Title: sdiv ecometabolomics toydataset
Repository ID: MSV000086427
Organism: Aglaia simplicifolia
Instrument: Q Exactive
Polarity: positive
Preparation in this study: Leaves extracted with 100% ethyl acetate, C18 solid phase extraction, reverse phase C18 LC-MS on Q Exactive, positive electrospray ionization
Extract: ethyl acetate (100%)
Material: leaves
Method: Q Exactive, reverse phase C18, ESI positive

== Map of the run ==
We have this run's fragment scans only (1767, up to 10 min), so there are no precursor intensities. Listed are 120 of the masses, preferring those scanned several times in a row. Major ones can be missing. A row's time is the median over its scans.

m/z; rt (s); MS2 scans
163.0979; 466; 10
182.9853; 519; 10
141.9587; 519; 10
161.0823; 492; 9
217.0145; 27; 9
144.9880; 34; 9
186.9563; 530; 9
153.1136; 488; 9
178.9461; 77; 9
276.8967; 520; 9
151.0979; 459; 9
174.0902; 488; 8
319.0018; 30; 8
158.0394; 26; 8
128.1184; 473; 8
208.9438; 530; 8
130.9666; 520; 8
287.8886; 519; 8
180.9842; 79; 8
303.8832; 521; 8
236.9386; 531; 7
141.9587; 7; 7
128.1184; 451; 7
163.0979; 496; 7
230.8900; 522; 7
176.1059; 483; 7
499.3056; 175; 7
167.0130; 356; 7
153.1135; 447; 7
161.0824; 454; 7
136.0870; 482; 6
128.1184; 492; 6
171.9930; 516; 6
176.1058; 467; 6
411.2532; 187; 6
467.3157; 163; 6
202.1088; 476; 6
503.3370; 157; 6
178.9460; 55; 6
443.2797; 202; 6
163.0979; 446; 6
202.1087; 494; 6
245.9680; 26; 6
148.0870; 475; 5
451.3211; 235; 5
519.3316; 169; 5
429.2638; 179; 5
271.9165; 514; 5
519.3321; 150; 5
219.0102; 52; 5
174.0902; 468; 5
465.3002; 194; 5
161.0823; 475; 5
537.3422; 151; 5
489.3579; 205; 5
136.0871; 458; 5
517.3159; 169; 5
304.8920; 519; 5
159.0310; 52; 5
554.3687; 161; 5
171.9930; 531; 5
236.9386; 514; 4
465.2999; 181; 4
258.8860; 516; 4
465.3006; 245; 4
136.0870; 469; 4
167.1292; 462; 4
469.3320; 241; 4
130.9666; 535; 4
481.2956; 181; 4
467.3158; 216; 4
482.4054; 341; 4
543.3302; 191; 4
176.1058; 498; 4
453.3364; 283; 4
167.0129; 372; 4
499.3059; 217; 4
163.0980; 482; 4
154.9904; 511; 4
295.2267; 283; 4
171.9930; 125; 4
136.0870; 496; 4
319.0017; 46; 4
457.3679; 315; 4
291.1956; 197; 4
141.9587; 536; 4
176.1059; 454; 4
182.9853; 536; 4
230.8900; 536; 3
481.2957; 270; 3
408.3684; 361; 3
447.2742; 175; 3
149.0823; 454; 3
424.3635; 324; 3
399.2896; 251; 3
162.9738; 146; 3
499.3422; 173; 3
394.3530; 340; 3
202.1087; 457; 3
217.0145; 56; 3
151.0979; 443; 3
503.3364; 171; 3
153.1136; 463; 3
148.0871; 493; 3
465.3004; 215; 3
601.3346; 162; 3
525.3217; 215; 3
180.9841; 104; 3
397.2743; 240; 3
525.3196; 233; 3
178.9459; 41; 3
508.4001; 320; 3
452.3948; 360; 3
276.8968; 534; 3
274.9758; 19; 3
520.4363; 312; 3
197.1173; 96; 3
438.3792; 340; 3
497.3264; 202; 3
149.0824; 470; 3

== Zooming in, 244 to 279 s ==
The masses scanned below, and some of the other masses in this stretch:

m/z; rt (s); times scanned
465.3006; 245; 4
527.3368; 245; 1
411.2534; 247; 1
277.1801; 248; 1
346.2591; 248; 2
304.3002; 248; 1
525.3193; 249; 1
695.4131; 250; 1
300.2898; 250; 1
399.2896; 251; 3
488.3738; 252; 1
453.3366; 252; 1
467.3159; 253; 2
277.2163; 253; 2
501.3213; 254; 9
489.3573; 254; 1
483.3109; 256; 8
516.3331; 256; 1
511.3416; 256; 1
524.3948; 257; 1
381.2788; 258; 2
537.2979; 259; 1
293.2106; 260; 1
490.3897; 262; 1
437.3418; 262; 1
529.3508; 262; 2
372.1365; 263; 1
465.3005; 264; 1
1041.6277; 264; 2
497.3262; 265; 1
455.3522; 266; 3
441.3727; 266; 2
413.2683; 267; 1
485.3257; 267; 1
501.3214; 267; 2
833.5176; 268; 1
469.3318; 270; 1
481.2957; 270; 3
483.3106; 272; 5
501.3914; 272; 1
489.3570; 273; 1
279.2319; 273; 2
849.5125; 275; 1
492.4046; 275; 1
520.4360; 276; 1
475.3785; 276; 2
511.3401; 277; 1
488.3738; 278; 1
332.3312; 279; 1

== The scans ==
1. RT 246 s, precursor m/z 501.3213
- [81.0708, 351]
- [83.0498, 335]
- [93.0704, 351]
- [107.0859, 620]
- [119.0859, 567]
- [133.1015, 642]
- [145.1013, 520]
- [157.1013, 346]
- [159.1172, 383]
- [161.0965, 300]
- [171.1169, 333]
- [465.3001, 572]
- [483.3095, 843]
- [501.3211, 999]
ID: Ion formula C30H45O6+; adduct and structure open. Estimated probability 1.00.
Peak assignments:
501.3211 = C30H45O6+ (precursor)
465.3001 = C30H41O4+ (2 H2O lost)
171.1169 = C13H15+
161.0965 = C11H13O+
159.1172 = C12H15+
157.1013 = C12H13+
145.1013 = C11H13+
119.0859 = C9H11+
107.0859 = C8H11+
93.0704 = C7H9+
83.0498 = C5H7O+
81.0708 = C6H9+

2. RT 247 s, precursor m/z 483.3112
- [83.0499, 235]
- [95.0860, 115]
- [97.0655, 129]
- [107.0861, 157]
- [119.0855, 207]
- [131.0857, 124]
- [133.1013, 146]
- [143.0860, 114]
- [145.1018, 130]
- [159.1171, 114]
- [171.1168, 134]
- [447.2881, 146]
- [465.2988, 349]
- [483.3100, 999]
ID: Ion formula C30H43O5+; adduct and structure open. Estimated probability 0.99.
Peak assignments:
483.3100 = C30H43O5+ (precursor)
171.1168 = C13H15+
159.1171 = C12H15+
145.1018 = C11H13+
143.0860 = C11H11+
131.0857 = C10H11+
119.0855 = C9H11+
107.0861 = C8H11+
97.0655 = C6H9O+
95.0860 = C7H11+
83.0499 = C5H7O+

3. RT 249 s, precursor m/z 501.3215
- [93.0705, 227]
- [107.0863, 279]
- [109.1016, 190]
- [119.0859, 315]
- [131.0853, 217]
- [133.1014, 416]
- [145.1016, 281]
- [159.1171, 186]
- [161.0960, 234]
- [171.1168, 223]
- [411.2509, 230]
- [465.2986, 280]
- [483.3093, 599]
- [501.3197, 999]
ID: Ion formula C30H45O6+; adduct and structure open. Estimated probability 1.00.
Peak assignments:
501.3197 = C30H45O6+ (precursor)
171.1168 = C13H15+
161.0960 = C11H13O+
159.1171 = C12H15+
145.1016 = C11H13+
131.0853 = C10H11+
119.0859 = C9H11+
109.1016 = C8H13+
107.0863 = C8H11+
93.0705 = C7H9+

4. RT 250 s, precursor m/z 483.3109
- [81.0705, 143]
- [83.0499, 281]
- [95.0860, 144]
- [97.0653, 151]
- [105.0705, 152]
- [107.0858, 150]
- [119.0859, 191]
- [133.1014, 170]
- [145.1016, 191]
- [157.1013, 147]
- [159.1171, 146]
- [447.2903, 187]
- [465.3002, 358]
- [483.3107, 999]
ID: Ion formula C30H43O5+; adduct and structure open. Estimated probability 0.99.
Peak assignments:
483.3107 = C30H43O5+ (precursor)
465.3002 = C30H41O4+ (H2O lost)
447.2903 = C30H39O3+ (2 H2O lost)
159.1171 = C12H15+
157.1013 = C12H13+
145.1016 = C11H13+
119.0859 = C9H11+
107.0858 = C8H11+
105.0705 = C8H9+
97.0653 = C6H9O+
95.0860 = C7H11+
83.0499 = C5H7O+
81.0705 = C6H9+

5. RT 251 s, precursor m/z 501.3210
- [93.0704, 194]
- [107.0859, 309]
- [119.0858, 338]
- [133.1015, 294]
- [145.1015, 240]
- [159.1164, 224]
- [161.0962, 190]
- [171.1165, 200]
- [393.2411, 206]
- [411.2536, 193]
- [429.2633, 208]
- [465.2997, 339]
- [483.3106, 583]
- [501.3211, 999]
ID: Ion formula C30H45O6+; adduct and structure open. Estimated probability 1.00.
Peak assignments:
501.3211 = C30H45O6+ (precursor)
483.3106 = C30H43O5+ (H2O lost)
465.2997 = C30H41O4+ (2 H2O lost)
429.2633 = C26H37O5+ (C4H8O lost)
411.2536 = C26H35O4+ (C4H10O2 lost)
171.1165 = C13H15+
161.0962 = C11H13O+
159.1164 = C12H15+
145.1015 = C11H13+
119.0858 = C9H11+
107.0859 = C8H11+
93.0704 = C7H9+

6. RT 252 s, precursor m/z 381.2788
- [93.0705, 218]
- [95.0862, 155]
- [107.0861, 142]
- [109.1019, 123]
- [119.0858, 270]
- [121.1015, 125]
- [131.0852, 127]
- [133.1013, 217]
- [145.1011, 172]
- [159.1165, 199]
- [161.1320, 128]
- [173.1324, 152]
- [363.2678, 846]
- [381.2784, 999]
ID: Ion formula C26H37O2+; adduct and structure open. Estimated probability 1.00.
Peak assignments:
381.2784 = C26H37O2+ (precursor)
363.2678 = C26H35O+ (H2O lost)
173.1324 = C13H17+
161.1320 = C12H17+
159.1165 = C12H15+
145.1011 = C11H13+
131.0852 = C10H11+
121.1015 = C9H13+
119.0858 = C9H11+
109.1019 = C8H13+
107.0861 = C8H11+
95.0862 = C7H11+
93.0705 = C7H9+

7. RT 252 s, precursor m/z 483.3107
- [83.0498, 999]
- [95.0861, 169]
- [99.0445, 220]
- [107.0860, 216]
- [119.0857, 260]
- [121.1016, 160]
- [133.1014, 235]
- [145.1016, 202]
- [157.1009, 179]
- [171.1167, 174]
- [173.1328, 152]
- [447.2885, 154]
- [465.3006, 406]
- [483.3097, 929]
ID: Ion formula C30H43O5+; adduct and structure open. Estimated probability 0.99.
Peak assignments:
483.3097 = C30H43O5+ (precursor)
465.3006 = C30H41O4+ (H2O lost)
173.1328 = C13H17+
171.1167 = C13H15+
157.1009 = C12H13+
145.1016 = C11H13+
121.1016 = C9H13+
119.0857 = C9H11+
107.0860 = C8H11+
99.0445 = C5H7O2+
95.0861 = C7H11+
83.0498 = C5H7O+

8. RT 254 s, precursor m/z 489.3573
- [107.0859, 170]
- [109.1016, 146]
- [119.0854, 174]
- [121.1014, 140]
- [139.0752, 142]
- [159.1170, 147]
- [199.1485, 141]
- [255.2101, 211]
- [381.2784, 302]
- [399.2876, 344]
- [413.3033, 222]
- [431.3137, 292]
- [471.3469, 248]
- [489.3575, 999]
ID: Ion formula C30H49O5+; adduct and structure open. Estimated probability 1.00.
Peak assignments:
489.3575 = C30H49O5+ (precursor)
471.3469 = C30H47O4+ (H2O lost)
199.1485 = C15H19+
159.1170 = C12H15+
139.0752 = C8H11O2+
121.1014 = C9H13+
119.0854 = C9H11+
109.1016 = C8H13+
107.0859 = C8H11+

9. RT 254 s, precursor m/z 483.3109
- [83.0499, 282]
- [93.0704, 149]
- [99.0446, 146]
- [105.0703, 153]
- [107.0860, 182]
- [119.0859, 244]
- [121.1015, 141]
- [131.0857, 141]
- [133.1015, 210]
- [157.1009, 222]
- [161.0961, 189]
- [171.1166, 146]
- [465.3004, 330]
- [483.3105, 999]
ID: Ion formula C30H43O5+; adduct and structure open. Estimated probability 0.99.
Peak assignments:
483.3105 = C30H43O5+ (precursor)
465.3004 = C30H41O4+ (H2O lost)
171.1166 = C13H15+
161.0961 = C11H13O+
157.1009 = C12H13+
131.0857 = C10H11+
121.1015 = C9H13+
119.0859 = C9H11+
107.0860 = C8H11+
105.0703 = C8H9+
99.0446 = C5H7O2+
93.0704 = C7H9+
83.0499 = C5H7O+

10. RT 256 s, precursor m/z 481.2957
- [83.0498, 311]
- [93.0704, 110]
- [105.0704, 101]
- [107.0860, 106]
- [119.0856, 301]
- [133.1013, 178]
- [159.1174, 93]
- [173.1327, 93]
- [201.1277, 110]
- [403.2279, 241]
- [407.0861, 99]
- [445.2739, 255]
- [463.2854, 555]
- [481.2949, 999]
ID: Ion formula C30H41O5+; adduct and structure open. Estimated probability 0.99.
Peak assignments:
481.2949 = C30H41O5+ (precursor)
463.2854 = C30H39O4+ (H2O lost)
445.2739 = C30H37O3+ (2 H2O lost)
403.2279 = C27H31O3+
201.1277 = C14H17O+
173.1327 = C13H17+
159.1174 = C12H15+
119.0856 = C9H11+
107.0860 = C8H11+
105.0704 = C8H9+
93.0704 = C7H9+
83.0498 = C5H7O+

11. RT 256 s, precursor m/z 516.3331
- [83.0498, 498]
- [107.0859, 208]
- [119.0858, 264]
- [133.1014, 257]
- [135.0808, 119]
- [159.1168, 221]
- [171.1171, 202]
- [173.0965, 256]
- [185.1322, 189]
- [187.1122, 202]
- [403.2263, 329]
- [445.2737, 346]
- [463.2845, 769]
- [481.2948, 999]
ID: Tentative composition C30H46NO6+. Estimated probability 0.80.
Peak assignments:
481.2948 = C30H41O5+ (H2O + NH3 lost)
463.2845 = C30H39O4+ (2 H2O + NH3 lost)
445.2737 = C30H37O3+
403.2263 = C27H31O3+
187.1122 = C13H15O+
185.1322 = C14H17+
173.0965 = C12H13O+
171.1171 = C13H15+
159.1168 = C12H15+
135.0808 = C9H11O+
119.0858 = C9H11+
107.0859 = C8H11+
83.0498 = C5H7O+

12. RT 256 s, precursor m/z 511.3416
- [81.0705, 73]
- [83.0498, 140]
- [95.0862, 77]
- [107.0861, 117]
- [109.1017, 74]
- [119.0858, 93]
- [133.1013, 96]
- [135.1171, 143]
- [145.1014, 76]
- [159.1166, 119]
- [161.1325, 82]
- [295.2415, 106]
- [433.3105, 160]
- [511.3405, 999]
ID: Tentative composition C30H48NaO5+. Another ion of the same compound would help confirm this. Estimated probability 0.86.
Peak assignments:
511.3405 = C30H48NaO5+ (precursor)
161.1325 = C12H17+
159.1166 = C12H15+
145.1014 = C11H13+
135.1171 = C10H15+
119.0858 = C9H11+
109.1017 = C8H13+
107.0861 = C8H11+
95.0862 = C7H11+
83.0498 = C5H7O+
81.0705 = C6H9+

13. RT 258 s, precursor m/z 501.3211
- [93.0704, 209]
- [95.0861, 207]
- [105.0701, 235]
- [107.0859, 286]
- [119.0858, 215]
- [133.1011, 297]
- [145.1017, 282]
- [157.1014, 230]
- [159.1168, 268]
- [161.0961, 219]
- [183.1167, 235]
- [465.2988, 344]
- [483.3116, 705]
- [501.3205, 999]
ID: Ion formula C30H45O6+; adduct and structure open. Estimated probability 1.00.
Peak assignments:
501.3205 = C30H45O6+ (precursor)
483.3116 = C30H43O5+ (H2O lost)
183.1167 = C14H15+
161.0961 = C11H13O+
159.1168 = C12H15+
157.1014 = C12H13+
145.1017 = C11H13+
119.0858 = C9H11+
107.0859 = C8H11+
105.0701 = C8H9+
95.0861 = C7H11+
93.0704 = C7H9+

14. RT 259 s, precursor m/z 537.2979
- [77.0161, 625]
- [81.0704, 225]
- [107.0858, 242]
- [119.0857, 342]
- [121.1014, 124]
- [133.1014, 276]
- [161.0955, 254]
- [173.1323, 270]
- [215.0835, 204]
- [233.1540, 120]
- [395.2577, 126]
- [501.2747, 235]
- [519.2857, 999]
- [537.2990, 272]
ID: By mass alone: 173.1323 C13H17+, 121.1014 C9H13+, 119.0857 C9H11+, 107.0858 C8H11+, 81.0704 C6H9+.

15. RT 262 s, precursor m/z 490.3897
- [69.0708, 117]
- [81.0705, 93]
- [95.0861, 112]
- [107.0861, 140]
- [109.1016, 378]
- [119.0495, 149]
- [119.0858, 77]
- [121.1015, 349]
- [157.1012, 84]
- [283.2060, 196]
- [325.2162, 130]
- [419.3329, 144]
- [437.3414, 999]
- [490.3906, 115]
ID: C30H52NO4+; most likely C30H48O4 as [M+NH4]+. No structure assigned. Estimated probability 0.95.
Peak assignments:
490.3906 = C30H52NO4+ (precursor)
437.3414 = C30H45O2+ (2 H2O + NH3 lost)
419.3329 = C30H43O+
157.1012 = C12H13+
121.1015 = C9H13+
119.0858 = C9H11+
119.0495 = C8H7O+
109.1016 = C8H13+
107.0861 = C8H11+
95.0861 = C7H11+
81.0705 = C6H9+
69.0708 = C5H9+

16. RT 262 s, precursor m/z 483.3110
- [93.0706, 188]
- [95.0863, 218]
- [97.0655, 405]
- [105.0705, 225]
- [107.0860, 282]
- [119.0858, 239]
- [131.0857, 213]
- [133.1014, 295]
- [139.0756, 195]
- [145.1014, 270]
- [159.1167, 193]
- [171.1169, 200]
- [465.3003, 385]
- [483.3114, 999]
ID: Ion formula C30H43O5+; adduct and structure open. Estimated probability 0.99.
Peak assignments:
483.3114 = C30H43O5+ (precursor)
465.3003 = C30H41O4+ (H2O lost)
171.1169 = C13H15+
159.1167 = C12H15+
145.1014 = C11H13+
139.0756 = C8H11O2+
131.0857 = C10H11+
119.0858 = C9H11+
107.0860 = C8H11+
105.0705 = C8H9+
97.0655 = C6H9O+
95.0863 = C7H11+
93.0706 = C7H9+

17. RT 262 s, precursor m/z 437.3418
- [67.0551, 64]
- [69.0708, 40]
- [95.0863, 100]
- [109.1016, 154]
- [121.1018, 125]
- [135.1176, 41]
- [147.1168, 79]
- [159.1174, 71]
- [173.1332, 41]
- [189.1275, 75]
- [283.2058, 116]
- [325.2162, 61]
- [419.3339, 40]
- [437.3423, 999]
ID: Comes out with scan 15, and together they fit one molecule, C30H48O4, as [M+NH4]+ there and [M+H-2H2O]+ here. That would make the ion C30H45O2+.
Peak assignments:
437.3423 = C30H45O2+ (precursor)
419.3339 = C30H43O+ (H2O lost)
325.2162 = C22H29O2+
283.2058 = C20H27O+
189.1275 = C13H17O+
173.1332 = C13H17+
159.1174 = C12H15+
147.1168 = C11H15+
135.1176 = C10H15+
121.1018 = C9H13+
109.1016 = C8H13+
95.0863 = C7H11+
69.0708 = C5H9+
67.0551 = C5H7+

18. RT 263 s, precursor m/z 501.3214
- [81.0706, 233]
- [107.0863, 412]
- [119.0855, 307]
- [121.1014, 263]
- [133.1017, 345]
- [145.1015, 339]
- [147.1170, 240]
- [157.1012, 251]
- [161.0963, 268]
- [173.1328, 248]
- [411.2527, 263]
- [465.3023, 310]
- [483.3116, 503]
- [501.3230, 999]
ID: Ion formula C30H45O6+; adduct and structure open. Estimated probability 1.00.
Peak assignments:
501.3230 = C30H45O6+ (precursor)
483.3116 = C30H43O5+ (H2O lost)
465.3023 = C30H41O4+ (2 H2O lost)
411.2527 = C26H35O4+ (C4H10O2 lost)
173.1328 = C13H17+
161.0963 = C11H13O+
157.1012 = C12H13+
147.1170 = C11H15+
145.1015 = C11H13+
121.1014 = C9H13+
119.0855 = C9H11+
107.0863 = C8H11+
81.0706 = C6H9+

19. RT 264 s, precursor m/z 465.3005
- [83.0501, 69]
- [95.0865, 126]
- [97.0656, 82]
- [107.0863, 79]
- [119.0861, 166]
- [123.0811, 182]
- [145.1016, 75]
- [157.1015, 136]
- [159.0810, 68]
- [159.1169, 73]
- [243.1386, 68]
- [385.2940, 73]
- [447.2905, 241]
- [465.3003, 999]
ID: Ion formula C30H41O4+; adduct and structure open. Estimated probability 0.93.
Peak assignments:
465.3003 = C30H41O4+ (precursor)
447.2905 = C30H39O3+ (H2O lost)
243.1386 = C16H19O2+
159.1169 = C12H15+
159.0810 = C11H11O+
157.1015 = C12H13+
145.1016 = C11H13+
123.0811 = C8H11O+
119.0861 = C9H11+
107.0863 = C8H11+
97.0656 = C6H9O+
95.0865 = C7H11+
83.0501 = C5H7O+

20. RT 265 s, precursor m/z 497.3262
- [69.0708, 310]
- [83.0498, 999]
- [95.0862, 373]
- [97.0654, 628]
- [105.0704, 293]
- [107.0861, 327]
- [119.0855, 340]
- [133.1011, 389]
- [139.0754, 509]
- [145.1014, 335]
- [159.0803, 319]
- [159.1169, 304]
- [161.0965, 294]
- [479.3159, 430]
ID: Ion formula C31H45O5+; adduct and structure open. Estimated probability 1.00.
Peak assignments:
479.3159 = C31H43O4+ (H2O lost)
161.0965 = C11H13O+
159.1169 = C12H15+
159.0803 = C11H11O+
145.1014 = C11H13+
139.0754 = C8H11O2+
119.0855 = C9H11+
107.0861 = C8H11+
105.0704 = C8H9+
97.0654 = C6H9O+
95.0862 = C7H11+
83.0498 = C5H7O+
69.0708 = C5H9+

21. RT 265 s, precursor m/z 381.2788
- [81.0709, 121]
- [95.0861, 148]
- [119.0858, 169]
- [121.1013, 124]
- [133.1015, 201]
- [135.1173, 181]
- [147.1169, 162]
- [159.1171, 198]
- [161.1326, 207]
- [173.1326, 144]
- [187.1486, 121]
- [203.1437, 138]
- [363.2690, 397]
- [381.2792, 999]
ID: Ion formula C26H37O2+; adduct and structure open. Estimated probability 1.00.
Peak assignments:
381.2792 = C26H37O2+ (precursor)
363.2690 = C26H35O+ (H2O lost)
203.1437 = C14H19O+
187.1486 = C14H19+
173.1326 = C13H17+
161.1326 = C12H17+
159.1171 = C12H15+
147.1169 = C11H15+
135.1173 = C10H15+
121.1013 = C9H13+
119.0858 = C9H11+
95.0861 = C7H11+
81.0709 = C6H9+

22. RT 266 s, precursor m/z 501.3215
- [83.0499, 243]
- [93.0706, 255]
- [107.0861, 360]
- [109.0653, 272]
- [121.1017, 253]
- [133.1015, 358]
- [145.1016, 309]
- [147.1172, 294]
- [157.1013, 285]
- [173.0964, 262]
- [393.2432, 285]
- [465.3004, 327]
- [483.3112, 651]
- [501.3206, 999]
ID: Ion formula C30H45O6+; adduct and structure open. Estimated probability 1.00.
Peak assignments:
501.3206 = C30H45O6+ (precursor)
483.3112 = C30H43O5+ (H2O lost)
465.3004 = C30H41O4+ (2 H2O lost)
173.0964 = C12H13O+
157.1013 = C12H13+
147.1172 = C11H15+
145.1016 = C11H13+
121.1017 = C9H13+
109.0653 = C7H9O+
107.0861 = C8H11+
93.0706 = C7H9+
83.0499 = C5H7O+

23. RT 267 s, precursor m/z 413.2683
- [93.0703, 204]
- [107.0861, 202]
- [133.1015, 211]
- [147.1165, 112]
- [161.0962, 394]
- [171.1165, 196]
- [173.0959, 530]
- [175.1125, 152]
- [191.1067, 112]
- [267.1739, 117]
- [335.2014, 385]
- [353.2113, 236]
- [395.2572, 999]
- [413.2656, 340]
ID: Ion formula C26H37O4+; adduct and structure open. Estimated probability 1.00.
Peak assignments:
413.2656 = C26H37O4+ (precursor)
353.2113 = C23H29O3+ (C3H8O lost)
335.2014 = C23H27O2+
191.1067 = C12H15O2+
175.1125 = C12H15O+
173.0959 = C12H13O+
171.1165 = C13H15+
161.0962 = C11H13O+
147.1165 = C11H15+
107.0861 = C8H11+
93.0703 = C7H9+

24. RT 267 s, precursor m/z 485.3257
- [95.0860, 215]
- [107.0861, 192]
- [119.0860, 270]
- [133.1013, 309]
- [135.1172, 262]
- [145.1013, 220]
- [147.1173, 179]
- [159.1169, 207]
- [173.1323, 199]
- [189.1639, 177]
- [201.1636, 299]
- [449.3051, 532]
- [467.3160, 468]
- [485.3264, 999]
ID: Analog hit: Asiatic Acid | CC1CCC2(C(=O)O)CCC3(C)C(=CCC4C5(C)CC(O)C(O)C(C)(CO)C5CCC43C)C2C1C | [M+H-H2O]+ | delta +13.9793 | +O -H2. Ion formula C30H45O5+. Suggests CH2 oxidized to a carbonyl. The link is tentative.
Peak assignments:
485.3264 = C30H45O5+ (precursor)
467.3160 = C30H43O4+ (H2O lost)
449.3051 = C30H41O3+ (2 H2O lost)
201.1636 = C15H21+
189.1639 = C14H21+
173.1323 = C13H17+
159.1169 = C12H15+
147.1173 = C11H15+
145.1013 = C11H13+
135.1172 = C10H15+
119.0860 = C9H11+
107.0861 = C8H11+
95.0860 = C7H11+

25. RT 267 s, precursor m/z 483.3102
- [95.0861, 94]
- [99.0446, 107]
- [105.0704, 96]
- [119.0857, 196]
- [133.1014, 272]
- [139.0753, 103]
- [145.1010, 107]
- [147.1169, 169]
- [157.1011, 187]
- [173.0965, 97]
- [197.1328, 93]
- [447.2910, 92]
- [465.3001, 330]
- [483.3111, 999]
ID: Ion formula C30H43O5+; adduct and structure open. Estimated probability 0.99.
Peak assignments:
483.3111 = C30H43O5+ (precursor)
465.3001 = C30H41O4+ (H2O lost)
447.2910 = C30H39O3+ (2 H2O lost)
197.1328 = C15H17+
173.0965 = C12H13O+
157.1011 = C12H13+
147.1169 = C11H15+
145.1010 = C11H13+
139.0753 = C8H11O2+
119.0857 = C9H11+
105.0704 = C8H9+
99.0446 = C5H7O2+
95.0861 = C7H11+

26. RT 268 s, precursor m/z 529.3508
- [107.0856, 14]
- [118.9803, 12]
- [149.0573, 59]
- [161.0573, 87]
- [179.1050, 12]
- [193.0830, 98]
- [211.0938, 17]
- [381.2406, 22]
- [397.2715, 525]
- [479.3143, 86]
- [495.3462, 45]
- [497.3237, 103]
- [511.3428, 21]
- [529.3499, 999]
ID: Tentative composition C30H50NaO6+. Estimated probability 0.79.
Peak assignments:
529.3499 = C30H50NaO6+ (precursor)
511.3428 = C30H48NaO5+ (H2O lost)
497.3237 = C29H46NaO5+ (CH4O lost)
397.2715 = C24H38NaO3+
381.2406 = C23H34NaO3+
161.0573 = C8H10NaO2+
149.0573 = C7H10NaO2+

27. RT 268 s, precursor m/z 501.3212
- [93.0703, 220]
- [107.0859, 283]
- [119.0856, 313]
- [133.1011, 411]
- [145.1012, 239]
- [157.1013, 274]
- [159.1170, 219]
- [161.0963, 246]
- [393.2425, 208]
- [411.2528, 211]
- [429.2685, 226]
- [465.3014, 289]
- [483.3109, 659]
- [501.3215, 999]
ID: Ion formula C30H45O6+; adduct and structure open. Estimated probability 1.00.
Peak assignments:
501.3215 = C30H45O6+ (precursor)
483.3109 = C30H43O5+ (H2O lost)
465.3014 = C30H41O4+ (2 H2O lost)
411.2528 = C26H35O4+ (C4H10O2 lost)
161.0963 = C11H13O+
159.1170 = C12H15+
157.1013 = C12H13+
145.1012 = C11H13+
119.0856 = C9H11+
107.0859 = C8H11+
93.0703 = C7H9+

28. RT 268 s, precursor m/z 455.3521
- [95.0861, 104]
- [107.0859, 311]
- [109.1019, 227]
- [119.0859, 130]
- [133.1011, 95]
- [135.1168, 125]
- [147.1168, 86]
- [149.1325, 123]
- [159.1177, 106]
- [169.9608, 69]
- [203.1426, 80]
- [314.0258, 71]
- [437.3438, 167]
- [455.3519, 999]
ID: Elutes with scan 15, and the two masses fit one molecule, C30H48O4, as [M+NH4]+ there and [M+H-H2O]+ here. That would make the ion C30H47O3+.
Peak assignments:
455.3519 = C30H47O3+ (precursor)
437.3438 = C30H45O2+ (H2O lost)
159.1177 = C12H15+
149.1325 = C11H17+
147.1168 = C11H15+
135.1168 = C10H15+
119.0859 = C9H11+
109.1019 = C8H13+
107.0859 = C8H11+
95.0861 = C7H11+

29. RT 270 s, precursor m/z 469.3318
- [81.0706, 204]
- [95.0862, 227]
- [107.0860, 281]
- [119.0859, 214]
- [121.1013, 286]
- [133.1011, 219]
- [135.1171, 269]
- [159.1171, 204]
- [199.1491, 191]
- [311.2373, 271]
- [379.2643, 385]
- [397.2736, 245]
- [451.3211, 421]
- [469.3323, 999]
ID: Ion formula C30H45O4+; adduct and structure open. Estimated probability 1.00.
Peak assignments:
469.3323 = C30H45O4+ (precursor)
451.3211 = C30H43O3+ (H2O lost)
397.2736 = C26H37O3+ (C4H8O lost)
379.2643 = C26H35O2+ (C4H10O2 lost)
311.2373 = C22H31O+
199.1491 = C15H19+
159.1171 = C12H15+
135.1171 = C10H15+
121.1013 = C9H13+
119.0859 = C9H11+
107.0860 = C8H11+
95.0862 = C7H11+
81.0706 = C6H9+

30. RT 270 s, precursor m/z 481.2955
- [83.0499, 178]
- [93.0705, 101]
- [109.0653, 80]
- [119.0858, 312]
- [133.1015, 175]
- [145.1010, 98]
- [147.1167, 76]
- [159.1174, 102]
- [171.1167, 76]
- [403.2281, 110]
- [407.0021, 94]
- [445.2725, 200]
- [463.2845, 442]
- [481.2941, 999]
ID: Ion formula C30H41O5+; adduct and structure open. Estimated probability 0.99.
Peak assignments:
481.2941 = C30H41O5+ (precursor)
463.2845 = C30H39O4+ (H2O lost)
403.2281 = C27H31O3+
171.1167 = C13H15+
159.1174 = C12H15+
147.1167 = C11H15+
145.1010 = C11H13+
119.0858 = C9H11+
109.0653 = C7H9O+
93.0705 = C7H9+
83.0499 = C5H7O+

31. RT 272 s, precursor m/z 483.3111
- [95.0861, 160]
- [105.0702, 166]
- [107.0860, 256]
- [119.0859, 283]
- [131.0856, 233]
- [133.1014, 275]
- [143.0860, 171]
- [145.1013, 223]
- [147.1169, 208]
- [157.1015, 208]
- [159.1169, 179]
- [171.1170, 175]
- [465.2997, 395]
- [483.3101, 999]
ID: Ion formula C30H43O5+; adduct and structure open. Estimated probability 0.99.
Peak assignments:
483.3101 = C30H43O5+ (precursor)
465.2997 = C30H41O4+ (H2O lost)
171.1170 = C13H15+
159.1169 = C12H15+
157.1015 = C12H13+
147.1169 = C11H15+
145.1013 = C11H13+
143.0860 = C11H11+
131.0856 = C10H11+
119.0859 = C9H11+
107.0860 = C8H11+
105.0702 = C8H9+
95.0861 = C7H11+

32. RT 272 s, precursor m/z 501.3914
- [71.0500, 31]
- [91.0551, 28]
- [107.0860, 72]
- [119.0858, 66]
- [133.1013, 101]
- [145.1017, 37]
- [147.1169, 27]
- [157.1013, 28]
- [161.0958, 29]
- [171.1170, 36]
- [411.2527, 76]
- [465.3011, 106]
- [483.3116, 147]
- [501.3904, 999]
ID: By mass alone: 171.1170 C13H15+, 157.1013 C12H13+, 147.1169 C11H15+, 145.1017 C11H13+, 119.0858 C9H11+, 107.0860 C8H11+, 91.0551 C7H7+, 71.0500 C4H7O+. Often a marker: 91.0551 (benzyl or tropylium); isomers are possible.

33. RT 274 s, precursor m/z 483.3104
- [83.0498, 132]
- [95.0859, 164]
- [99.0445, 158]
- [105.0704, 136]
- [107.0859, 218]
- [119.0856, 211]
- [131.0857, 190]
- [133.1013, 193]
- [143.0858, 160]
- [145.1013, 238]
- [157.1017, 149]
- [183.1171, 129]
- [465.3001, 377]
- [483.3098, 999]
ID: Ion formula C30H43O5+; adduct and structure open. Estimated probability 0.99.
Peak assignments:
483.3098 = C30H43O5+ (precursor)
465.3001 = C30H41O4+ (H2O lost)
183.1171 = C14H15+
157.1017 = C12H13+
145.1013 = C11H13+
143.0858 = C11H11+
131.0857 = C10H11+
119.0856 = C9H11+
107.0859 = C8H11+
105.0704 = C8H9+
99.0445 = C5H7O2+
95.0859 = C7H11+
83.0498 = C5H7O+

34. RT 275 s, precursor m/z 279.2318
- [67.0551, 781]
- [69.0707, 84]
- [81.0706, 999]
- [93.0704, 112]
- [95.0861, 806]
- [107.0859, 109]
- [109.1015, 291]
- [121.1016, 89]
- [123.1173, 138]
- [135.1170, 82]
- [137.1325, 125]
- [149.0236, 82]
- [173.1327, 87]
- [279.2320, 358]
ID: Ion formula C18H31O2+; adduct and structure open. Estimated probability 1.00.
Peak assignments:
279.2320 = C18H31O2+ (precursor)
137.1325 = C10H17+
135.1170 = C10H15+
123.1173 = C9H15+
121.1016 = C9H13+
109.1015 = C8H13+
107.0859 = C8H11+
95.0861 = C7H11+
93.0704 = C7H9+
81.0706 = C6H9+
69.0707 = C5H9+
67.0551 = C5H7+

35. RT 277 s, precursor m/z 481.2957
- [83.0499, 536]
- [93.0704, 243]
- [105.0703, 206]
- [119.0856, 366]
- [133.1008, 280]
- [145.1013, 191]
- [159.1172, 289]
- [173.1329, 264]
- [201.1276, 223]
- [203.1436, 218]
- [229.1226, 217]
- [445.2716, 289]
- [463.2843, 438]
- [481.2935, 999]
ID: Ion formula C30H41O5+; adduct and structure open. Estimated probability 0.99.
Peak assignments:
481.2935 = C30H41O5+ (precursor)
463.2843 = C30H39O4+ (H2O lost)
229.1226 = C15H17O2+
203.1436 = C14H19O+
201.1276 = C14H17O+
173.1329 = C13H17+
159.1172 = C12H15+
145.1013 = C11H13+
119.0856 = C9H11+
105.0703 = C8H9+
93.0704 = C7H9+
83.0499 = C5H7O+

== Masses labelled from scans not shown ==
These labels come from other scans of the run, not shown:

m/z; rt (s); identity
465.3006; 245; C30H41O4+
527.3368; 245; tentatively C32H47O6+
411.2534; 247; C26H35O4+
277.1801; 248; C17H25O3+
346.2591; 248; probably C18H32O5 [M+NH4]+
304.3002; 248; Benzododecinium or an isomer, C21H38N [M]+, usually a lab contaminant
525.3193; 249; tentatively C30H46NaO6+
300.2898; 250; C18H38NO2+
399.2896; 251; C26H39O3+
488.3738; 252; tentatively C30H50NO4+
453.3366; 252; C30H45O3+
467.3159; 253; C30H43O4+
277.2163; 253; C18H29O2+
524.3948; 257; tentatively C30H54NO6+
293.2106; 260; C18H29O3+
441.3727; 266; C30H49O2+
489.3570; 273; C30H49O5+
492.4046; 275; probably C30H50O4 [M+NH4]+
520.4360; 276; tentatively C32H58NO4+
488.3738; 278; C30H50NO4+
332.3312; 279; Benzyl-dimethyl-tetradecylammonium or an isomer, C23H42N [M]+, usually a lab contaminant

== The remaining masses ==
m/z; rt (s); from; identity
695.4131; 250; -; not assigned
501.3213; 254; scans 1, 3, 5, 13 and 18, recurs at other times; C30H45O6+ (perhaps background, or a peak's tail)
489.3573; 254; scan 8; C30H49O5+
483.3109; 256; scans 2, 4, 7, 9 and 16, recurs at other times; C30H43O5+ (perhaps background, or a peak's tail)
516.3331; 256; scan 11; tentatively C30H46NO6+
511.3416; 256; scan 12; tentatively C30H48NaO5+
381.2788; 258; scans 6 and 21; C26H37O2+
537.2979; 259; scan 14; not assigned
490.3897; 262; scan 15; probably C30H48O4 [M+NH4]+
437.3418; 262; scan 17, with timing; probably [M+H-2H2O]+ of the molecule that gives 490.3897 (C30H48O4)
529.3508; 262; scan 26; tentatively C30H50NaO6+
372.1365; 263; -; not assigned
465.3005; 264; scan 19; C30H41O4+
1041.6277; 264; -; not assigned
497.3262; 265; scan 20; C31H45O5+
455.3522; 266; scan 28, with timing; probably [M+H-H2O]+ of the molecule that gives 490.3897 (C30H48O4)
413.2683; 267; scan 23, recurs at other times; C26H37O4+ (perhaps background, or a peak's tail)
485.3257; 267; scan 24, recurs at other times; C30H45O5+ (perhaps background, or a peak's tail)
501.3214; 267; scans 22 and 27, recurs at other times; C30H45O6+ (perhaps background, or a peak's tail)
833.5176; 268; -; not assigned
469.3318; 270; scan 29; C30H45O4+
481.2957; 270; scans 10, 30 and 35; C30H41O5+
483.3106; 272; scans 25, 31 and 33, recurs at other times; C30H43O5+ (perhaps background, or a peak's tail)
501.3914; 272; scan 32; not assigned
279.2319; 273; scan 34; C18H31O2+
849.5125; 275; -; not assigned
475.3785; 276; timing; probably [M+H]+ of the molecule that gives 492.4046 (C30H50O4)
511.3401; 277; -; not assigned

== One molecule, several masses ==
- At 262 s, 3 masses probably come from one molecule, C30H48O4: 490.3897 [M+NH4]+, 455.3522 [M+H-H2O]+ and 437.3418 [M+H-2H2O]+.
- At 275 s, 2 masses probably come from one molecule, C30H50O4: 492.4046 [M+NH4]+ and 475.3785 [M+H]+.